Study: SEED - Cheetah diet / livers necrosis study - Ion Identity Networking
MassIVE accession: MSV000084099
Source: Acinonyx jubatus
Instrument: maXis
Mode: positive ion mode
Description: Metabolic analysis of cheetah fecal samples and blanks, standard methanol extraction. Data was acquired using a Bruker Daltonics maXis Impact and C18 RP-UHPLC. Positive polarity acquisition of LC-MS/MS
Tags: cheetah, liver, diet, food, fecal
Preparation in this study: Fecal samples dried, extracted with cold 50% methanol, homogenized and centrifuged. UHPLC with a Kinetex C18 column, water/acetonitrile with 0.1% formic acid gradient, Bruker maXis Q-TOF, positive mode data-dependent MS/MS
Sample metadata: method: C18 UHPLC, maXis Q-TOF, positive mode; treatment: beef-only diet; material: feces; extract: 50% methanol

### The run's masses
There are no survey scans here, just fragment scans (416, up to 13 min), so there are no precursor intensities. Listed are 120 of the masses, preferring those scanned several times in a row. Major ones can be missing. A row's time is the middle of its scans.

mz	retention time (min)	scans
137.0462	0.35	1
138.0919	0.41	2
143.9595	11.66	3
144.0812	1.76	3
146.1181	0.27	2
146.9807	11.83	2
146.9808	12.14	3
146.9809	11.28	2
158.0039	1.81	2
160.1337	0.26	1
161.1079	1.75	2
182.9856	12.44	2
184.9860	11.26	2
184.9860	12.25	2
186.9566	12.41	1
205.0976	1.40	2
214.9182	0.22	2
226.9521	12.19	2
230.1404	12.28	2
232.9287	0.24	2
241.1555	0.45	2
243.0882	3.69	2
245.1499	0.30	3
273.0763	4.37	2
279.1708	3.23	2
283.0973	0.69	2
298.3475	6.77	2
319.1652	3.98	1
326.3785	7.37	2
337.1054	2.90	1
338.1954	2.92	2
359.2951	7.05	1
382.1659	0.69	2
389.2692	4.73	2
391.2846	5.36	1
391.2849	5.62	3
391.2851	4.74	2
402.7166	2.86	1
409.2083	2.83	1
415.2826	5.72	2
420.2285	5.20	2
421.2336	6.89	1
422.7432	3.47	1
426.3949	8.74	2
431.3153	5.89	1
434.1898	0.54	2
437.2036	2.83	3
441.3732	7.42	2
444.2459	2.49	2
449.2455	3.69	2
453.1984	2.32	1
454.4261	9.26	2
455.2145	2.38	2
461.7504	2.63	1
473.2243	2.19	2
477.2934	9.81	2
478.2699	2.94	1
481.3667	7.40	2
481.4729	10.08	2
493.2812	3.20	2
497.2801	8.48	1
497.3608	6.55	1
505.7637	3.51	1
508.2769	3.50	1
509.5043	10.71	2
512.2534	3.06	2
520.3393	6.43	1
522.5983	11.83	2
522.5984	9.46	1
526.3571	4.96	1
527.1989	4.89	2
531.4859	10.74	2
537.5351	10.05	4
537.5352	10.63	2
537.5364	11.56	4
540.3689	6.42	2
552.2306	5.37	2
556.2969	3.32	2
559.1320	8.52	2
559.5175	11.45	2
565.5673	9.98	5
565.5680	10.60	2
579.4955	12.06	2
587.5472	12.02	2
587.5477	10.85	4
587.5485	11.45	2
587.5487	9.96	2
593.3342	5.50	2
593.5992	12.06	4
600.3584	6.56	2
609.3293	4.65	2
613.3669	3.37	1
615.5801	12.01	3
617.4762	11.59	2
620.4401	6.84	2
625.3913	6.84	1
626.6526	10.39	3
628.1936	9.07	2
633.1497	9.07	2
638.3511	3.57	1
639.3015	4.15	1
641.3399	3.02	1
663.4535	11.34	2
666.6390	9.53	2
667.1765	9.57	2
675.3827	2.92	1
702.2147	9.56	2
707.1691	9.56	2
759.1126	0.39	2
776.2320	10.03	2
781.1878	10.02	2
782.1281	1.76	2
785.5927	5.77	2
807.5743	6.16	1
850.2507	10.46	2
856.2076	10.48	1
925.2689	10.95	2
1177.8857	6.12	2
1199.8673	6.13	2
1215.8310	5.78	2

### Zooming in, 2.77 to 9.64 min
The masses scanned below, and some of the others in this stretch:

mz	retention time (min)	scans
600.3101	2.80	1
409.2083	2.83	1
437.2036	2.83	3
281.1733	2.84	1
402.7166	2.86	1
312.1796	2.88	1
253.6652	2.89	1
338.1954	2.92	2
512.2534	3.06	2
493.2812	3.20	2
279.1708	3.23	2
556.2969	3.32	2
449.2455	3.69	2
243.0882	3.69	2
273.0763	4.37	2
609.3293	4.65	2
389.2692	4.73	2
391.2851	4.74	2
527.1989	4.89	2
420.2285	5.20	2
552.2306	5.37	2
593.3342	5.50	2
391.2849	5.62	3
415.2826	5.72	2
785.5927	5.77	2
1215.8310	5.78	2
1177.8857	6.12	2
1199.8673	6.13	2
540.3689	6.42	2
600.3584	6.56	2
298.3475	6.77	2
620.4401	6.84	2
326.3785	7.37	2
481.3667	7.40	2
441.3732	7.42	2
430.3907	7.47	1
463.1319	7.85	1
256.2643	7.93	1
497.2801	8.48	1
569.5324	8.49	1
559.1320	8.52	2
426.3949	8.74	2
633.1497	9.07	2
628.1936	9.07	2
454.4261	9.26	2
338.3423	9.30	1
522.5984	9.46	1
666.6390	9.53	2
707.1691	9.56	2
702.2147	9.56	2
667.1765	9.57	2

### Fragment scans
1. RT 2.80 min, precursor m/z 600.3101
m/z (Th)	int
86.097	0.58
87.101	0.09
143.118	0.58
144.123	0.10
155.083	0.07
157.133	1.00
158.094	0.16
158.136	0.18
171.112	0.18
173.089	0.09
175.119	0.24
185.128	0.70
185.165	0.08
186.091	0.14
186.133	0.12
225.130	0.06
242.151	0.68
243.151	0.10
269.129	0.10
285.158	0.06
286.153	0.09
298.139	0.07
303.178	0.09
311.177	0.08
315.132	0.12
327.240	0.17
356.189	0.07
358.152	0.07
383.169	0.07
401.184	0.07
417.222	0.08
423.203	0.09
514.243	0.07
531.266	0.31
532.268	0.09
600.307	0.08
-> Low-mass fragments fit 86.097 C5H12N+. Commonly read as 86.097 (leucine or isoleucine immonium), though other structures fit. No formula scored well. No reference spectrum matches.

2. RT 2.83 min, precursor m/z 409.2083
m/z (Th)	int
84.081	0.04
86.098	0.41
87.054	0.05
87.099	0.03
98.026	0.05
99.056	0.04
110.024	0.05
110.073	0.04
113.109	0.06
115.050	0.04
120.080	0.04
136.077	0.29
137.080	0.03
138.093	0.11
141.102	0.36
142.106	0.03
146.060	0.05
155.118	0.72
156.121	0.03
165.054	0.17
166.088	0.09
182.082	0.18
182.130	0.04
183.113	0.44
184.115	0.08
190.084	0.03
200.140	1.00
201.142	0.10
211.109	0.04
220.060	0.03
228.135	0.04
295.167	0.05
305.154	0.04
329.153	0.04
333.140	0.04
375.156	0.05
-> Tentatively Asn-Leu-Tyr, CC(C)CC(NC(=O)C(N)CC(N)=O)C(=O)NC(Cc1ccc(O)cc1)C(=O)O or a related isomer (C19H28N4O6, [M+H]+). Estimated probability 0.52. Likely class: Polypeptides.
Peak formulas, by exact mass:
86.098 = C5H12N+
110.024 = C5H4NO2+
113.109 = C6H13N2+
120.080 = C8H10N+
136.077 = C8H10NO+
138.093 = C8H12NO+
141.102 = C7H13N2O+
146.060 = C9H8NO+
155.118 = C8H15N2O+
165.054 = C7H7N3O2+•
166.088 = C9H12NO2+
182.082 = C9H12NO3+
183.113 = C9H15N2O2+
200.140 = C9H18N3O2+
295.167 = C15H23N2O4+
Candidates for C19H28N4O6 [M+H]+, with the chance of each:
0.42 Asn-Leu-Tyr, CC(C)CC(NC(=O)C(N)CC(N)=O)C(=O)NC(Cc1ccc(O)cc1)C(=O)O
0.10 Asn-Ile-Tyr, CCC(C)C(NC(=O)C(N)CC(N)=O)C(=O)NC(Cc1ccc(O)cc1)C(=O)O
0.48 none of these

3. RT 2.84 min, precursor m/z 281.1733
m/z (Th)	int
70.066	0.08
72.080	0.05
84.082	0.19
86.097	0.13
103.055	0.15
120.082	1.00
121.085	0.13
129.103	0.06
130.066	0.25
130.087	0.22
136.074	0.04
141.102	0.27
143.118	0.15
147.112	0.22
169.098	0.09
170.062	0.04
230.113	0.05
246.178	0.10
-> Low-mass fragments fit 130.087 C6H12NO2+, 130.066 C9H8N+, 120.082 C8H10N+, 86.097 C5H12N+, 84.082 C5H10N+. Commonly read as 130.066 (indole methylene), 120.082 (phenylalanine immonium), 84.082 (lysine or pipecolate immonium), though other structures fit. No formula scored well. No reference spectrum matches.

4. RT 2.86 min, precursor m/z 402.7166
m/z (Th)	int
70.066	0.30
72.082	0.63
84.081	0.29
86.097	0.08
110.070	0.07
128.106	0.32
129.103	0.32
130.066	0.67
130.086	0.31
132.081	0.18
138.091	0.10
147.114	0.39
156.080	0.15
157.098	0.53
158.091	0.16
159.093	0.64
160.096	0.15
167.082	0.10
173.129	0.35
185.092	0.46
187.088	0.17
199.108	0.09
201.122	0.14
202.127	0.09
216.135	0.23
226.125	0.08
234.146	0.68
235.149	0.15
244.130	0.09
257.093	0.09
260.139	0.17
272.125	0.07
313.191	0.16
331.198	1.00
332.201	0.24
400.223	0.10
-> Low-mass fragments fit 157.098 C7H13N2O2+, 132.081 C9H10N+, 130.066 C9H8N+, 86.097 C5H12N+, 84.081 C5H10N+, 72.082 C4H10N+, 70.066 C4H8N+. Commonly read as 130.066 (indole methylene), 84.081 (lysine or pipecolate immonium), 70.066 (proline immonium), though other structures fit. No formula scored well. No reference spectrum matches.

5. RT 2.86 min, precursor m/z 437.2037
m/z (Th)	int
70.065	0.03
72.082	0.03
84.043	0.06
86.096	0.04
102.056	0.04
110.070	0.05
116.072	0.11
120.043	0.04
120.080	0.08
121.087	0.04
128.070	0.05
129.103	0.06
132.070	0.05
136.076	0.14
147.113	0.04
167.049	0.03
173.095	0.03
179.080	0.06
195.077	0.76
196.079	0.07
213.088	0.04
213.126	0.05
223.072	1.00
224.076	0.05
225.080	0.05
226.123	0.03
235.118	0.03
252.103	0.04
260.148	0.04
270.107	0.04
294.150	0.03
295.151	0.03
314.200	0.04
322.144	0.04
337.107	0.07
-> Tentative composition C20H29N4O7+. Estimated probability 0.58.
Peak formulas, by exact mass:
86.096 = C5H12N+
102.056 = C4H8NO2+
116.072 = C5H10NO2+
129.103 = C6H13N2O+
136.076 = C8H10NO+
195.077 = C9H11N2O3+
223.072 = C10H11N2O4+

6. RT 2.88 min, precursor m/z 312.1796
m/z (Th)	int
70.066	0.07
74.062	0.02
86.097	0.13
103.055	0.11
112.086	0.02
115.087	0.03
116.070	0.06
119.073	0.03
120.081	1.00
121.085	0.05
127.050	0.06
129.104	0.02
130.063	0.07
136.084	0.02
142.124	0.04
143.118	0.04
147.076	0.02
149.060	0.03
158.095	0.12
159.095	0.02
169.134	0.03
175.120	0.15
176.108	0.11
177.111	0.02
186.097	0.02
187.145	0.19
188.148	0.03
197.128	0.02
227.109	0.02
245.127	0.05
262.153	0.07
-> Low-mass fragments fit 120.081 C8H10N+, 116.070 C5H10NO2+, 103.055 C8H7+, 86.097 C5H12N+. Commonly read as 120.081 (phenylalanine immonium), though other structures fit. Tentative formulas, best first: C16H26NO5+ 0.14. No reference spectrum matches.

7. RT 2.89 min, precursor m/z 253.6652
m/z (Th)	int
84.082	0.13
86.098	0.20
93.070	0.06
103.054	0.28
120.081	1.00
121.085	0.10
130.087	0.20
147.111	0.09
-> No formula scored well. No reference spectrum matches.

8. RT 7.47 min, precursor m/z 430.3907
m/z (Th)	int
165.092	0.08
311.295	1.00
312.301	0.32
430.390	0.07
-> The ion is C25H52NO4+. A better scan would help confirm this. Estimated probability 0.93.
Peak formulas, by exact mass:
165.092 = C10H13O2+
311.295 = C20H39O2+
430.390 = C25H52NO4+ (precursor)

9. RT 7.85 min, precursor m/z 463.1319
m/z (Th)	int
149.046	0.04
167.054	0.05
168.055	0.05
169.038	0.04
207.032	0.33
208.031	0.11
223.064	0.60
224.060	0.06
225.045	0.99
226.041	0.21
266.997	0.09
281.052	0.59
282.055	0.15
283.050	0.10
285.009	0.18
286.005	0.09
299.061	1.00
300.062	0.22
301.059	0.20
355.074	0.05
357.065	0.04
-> No formula scored well. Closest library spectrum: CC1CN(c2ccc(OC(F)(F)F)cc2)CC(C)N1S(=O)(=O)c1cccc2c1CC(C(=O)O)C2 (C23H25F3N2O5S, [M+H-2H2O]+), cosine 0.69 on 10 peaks; too weak to name it.

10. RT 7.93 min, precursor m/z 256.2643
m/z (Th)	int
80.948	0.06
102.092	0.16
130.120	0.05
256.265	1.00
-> Likely formula C16H33NO ([M+H]+, ion C16H34NO+). Estimated probability 0.79.
Peak formulas, by exact mass:
102.092 = C5H12NO+
256.265 = C16H34NO+ (precursor)
Candidates for C16H33NO [M+H]+, with the chance of each:
0.40 N-(9-methyldecyl)pentanamide, CCCCC(=O)NCCCCCCCCC(C)C
0.21 N-undecylpentanamide, CCCCCCCCCCCNC(=O)CCCC
0.06 Palmitamide, CCCCCCCCCCCCCCCC(N)=O
0.33 none of these

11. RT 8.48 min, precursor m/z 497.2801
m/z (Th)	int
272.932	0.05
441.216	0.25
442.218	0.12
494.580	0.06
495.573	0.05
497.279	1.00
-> The ion is C28H43NaO4P+. This ion alone may not settle the call.

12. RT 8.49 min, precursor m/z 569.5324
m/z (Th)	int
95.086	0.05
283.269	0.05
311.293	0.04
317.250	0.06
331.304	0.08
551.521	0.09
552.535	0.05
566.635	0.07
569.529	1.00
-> Reads as inorganic or metal-containing ion. A better scan would help confirm this. Estimated probability 0.78.

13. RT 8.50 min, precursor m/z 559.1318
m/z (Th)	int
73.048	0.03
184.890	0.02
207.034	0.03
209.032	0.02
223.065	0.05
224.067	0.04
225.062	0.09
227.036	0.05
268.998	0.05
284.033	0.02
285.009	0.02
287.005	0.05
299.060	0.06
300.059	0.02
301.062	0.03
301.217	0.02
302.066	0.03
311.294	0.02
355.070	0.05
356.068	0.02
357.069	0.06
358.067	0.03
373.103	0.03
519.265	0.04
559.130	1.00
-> Reads as siloxane background ion. A better scan would help confirm this. Estimated probability 0.93.

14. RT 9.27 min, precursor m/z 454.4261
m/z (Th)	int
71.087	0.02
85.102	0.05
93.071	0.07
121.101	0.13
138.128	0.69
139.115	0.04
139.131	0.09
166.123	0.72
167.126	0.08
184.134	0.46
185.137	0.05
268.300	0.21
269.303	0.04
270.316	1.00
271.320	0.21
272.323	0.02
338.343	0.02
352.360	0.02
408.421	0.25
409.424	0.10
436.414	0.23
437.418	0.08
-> Tentatively 10-(octadecylamino)-10-oxodecanoic acid, CCCCCCCCCCCCCCCCCCNC(=O)CCCCCCCCC(=O)O or a related isomer (C28H55NO3, [M+H]+). Estimated probability 0.69.
Peak formulas, by exact mass:
85.102 = C6H13+
93.071 = C7H9+
121.101 = C9H13+
138.128 = C9H16N+
166.123 = C10H16NO+
184.134 = C10H18NO2+
268.300 = C18H38N+
270.316 = C18H40N+
408.421 = C27H54NO+ loss of CH2O2
436.414 = C28H54NO2+ loss of H2O

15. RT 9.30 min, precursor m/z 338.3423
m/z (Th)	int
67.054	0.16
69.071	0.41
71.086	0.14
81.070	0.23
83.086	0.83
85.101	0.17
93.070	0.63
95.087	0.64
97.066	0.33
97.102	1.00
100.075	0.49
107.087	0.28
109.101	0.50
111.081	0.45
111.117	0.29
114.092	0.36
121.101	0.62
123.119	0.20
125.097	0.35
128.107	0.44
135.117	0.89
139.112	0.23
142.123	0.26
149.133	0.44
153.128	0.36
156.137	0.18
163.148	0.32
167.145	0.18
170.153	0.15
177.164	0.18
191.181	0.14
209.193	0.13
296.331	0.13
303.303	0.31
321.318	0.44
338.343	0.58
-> Likely formula C22H43NO ([M+H]+, ion C22H44NO+). Estimated probability 0.96. Likely class: Fatty Acyls.
Peak formulas, by exact mass:
67.054 = C5H7+
69.071 = C5H9+
71.086 = C5H11+
81.070 = C6H9+
83.086 = C6H11+
85.101 = C6H13+
93.070 = C7H9+
97.102 = C7H13+
100.075 = C5H10NO+
107.087 = C8H11+
109.101 = C8H13+
111.081 = C7H11O+
111.117 = C8H15+
114.092 = C6H12NO+
121.101 = C9H13+
125.097 = C8H13O+
128.107 = C7H14NO+
135.117 = C10H15+
139.112 = C9H15O+
142.123 = C8H16NO+
149.133 = C11H17+
153.128 = C10H17O+
163.148 = C12H19+
177.164 = C13H21+
296.331 = C20H42N+ loss of C2H2O
321.318 = C22H41O+ loss of NH3
338.343 = C22H44NO+ (precursor)

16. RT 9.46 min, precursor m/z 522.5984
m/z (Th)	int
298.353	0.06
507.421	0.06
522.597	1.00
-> The ion is C36H76N+. A better scan would help confirm this.

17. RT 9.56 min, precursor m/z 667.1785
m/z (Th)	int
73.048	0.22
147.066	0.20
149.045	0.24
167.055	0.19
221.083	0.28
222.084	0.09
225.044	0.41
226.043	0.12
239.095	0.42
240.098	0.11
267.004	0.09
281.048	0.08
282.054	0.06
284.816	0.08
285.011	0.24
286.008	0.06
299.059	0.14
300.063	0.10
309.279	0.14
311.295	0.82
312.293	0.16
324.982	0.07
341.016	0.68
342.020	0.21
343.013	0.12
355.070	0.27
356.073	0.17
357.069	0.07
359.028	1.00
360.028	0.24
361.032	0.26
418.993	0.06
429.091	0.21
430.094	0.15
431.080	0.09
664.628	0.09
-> Reads as siloxane background ion. Estimated probability 0.95.

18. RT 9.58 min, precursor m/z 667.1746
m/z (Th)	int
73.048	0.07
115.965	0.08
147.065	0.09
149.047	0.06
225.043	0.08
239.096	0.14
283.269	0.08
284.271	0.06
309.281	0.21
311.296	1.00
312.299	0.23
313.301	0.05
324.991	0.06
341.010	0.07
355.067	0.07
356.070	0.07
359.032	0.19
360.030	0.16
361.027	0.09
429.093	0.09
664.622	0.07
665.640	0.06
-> Reads as siloxane background ion. A better scan would help confirm this. Estimated probability 0.93.

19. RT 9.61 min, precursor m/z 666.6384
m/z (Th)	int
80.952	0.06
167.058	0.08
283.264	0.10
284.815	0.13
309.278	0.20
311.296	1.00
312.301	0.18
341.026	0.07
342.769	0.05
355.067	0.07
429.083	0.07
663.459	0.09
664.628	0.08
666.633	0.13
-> Tentative composition C42H84NO4+. Estimated probability 0.64.
Peak formulas, by exact mass:
283.264 = C18H35O2+
309.278 = C20H37O2+
311.296 = C20H39O2+

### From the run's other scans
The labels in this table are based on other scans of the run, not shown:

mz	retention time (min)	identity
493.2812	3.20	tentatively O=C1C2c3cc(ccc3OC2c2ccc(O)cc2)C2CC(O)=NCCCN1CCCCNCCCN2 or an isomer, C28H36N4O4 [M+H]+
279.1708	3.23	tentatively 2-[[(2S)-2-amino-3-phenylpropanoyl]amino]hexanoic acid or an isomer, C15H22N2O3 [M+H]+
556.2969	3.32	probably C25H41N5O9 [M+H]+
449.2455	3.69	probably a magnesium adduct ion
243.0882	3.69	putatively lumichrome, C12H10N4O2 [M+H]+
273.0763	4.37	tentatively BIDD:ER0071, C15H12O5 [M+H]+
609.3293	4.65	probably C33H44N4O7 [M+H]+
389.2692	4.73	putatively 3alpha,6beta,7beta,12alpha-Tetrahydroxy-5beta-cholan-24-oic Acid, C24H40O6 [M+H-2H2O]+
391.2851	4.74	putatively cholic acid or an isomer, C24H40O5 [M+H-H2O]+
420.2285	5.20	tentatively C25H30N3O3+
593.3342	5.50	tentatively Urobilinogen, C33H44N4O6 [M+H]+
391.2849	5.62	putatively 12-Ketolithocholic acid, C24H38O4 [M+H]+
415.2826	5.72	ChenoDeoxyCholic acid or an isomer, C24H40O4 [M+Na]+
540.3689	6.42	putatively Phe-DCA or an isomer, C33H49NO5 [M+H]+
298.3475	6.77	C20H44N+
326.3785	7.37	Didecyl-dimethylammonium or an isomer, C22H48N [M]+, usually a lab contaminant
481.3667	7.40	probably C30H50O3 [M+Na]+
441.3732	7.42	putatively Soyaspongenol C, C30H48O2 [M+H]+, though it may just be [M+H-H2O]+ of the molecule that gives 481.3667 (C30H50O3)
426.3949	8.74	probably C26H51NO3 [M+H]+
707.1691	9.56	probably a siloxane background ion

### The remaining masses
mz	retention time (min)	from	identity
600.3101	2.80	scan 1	unlabelled
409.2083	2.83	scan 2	tentatively Asn-Leu-Tyr or an isomer, C19H28N4O6 [M+H]+
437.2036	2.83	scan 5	tentatively C20H29N4O7+
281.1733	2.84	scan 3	unlabelled
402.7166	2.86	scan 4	unlabelled
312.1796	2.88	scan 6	unlabelled
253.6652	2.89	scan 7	unlabelled
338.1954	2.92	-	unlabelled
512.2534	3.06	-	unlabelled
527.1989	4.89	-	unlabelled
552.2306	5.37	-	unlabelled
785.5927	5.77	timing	probably [2M+H]+ of the molecule that gives 415.2826 (ChenoDeoxyCholic acid or an isomer)
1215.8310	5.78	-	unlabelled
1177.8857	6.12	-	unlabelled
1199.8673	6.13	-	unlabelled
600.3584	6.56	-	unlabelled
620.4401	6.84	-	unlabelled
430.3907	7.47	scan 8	probably C25H52NO4+
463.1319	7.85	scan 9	unlabelled
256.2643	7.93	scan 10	probably C16H33NO [M+H]+
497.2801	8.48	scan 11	probably C28H43NaO4P+
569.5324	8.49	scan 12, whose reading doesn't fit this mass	unlabelled
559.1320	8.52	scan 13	probably a siloxane background ion
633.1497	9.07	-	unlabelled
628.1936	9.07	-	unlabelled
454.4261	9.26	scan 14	tentatively 10-(octadecylamino)-10-oxodecanoic acid or an isomer, C28H55NO3 [M+H]+, usually a lab contaminant
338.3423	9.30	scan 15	probably C22H43NO [M+H]+
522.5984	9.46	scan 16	probably C36H76N+
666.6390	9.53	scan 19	tentatively C42H84NO4+
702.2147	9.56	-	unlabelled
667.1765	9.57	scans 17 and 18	probably a siloxane background ion

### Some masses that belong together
- At 5.72 min, 2 masses probably come from one molecule, ChenoDeoxyCholic acid or an isomer (C24H40O4): 415.2826 [M+Na]+ and 785.5927 [2M+H]+.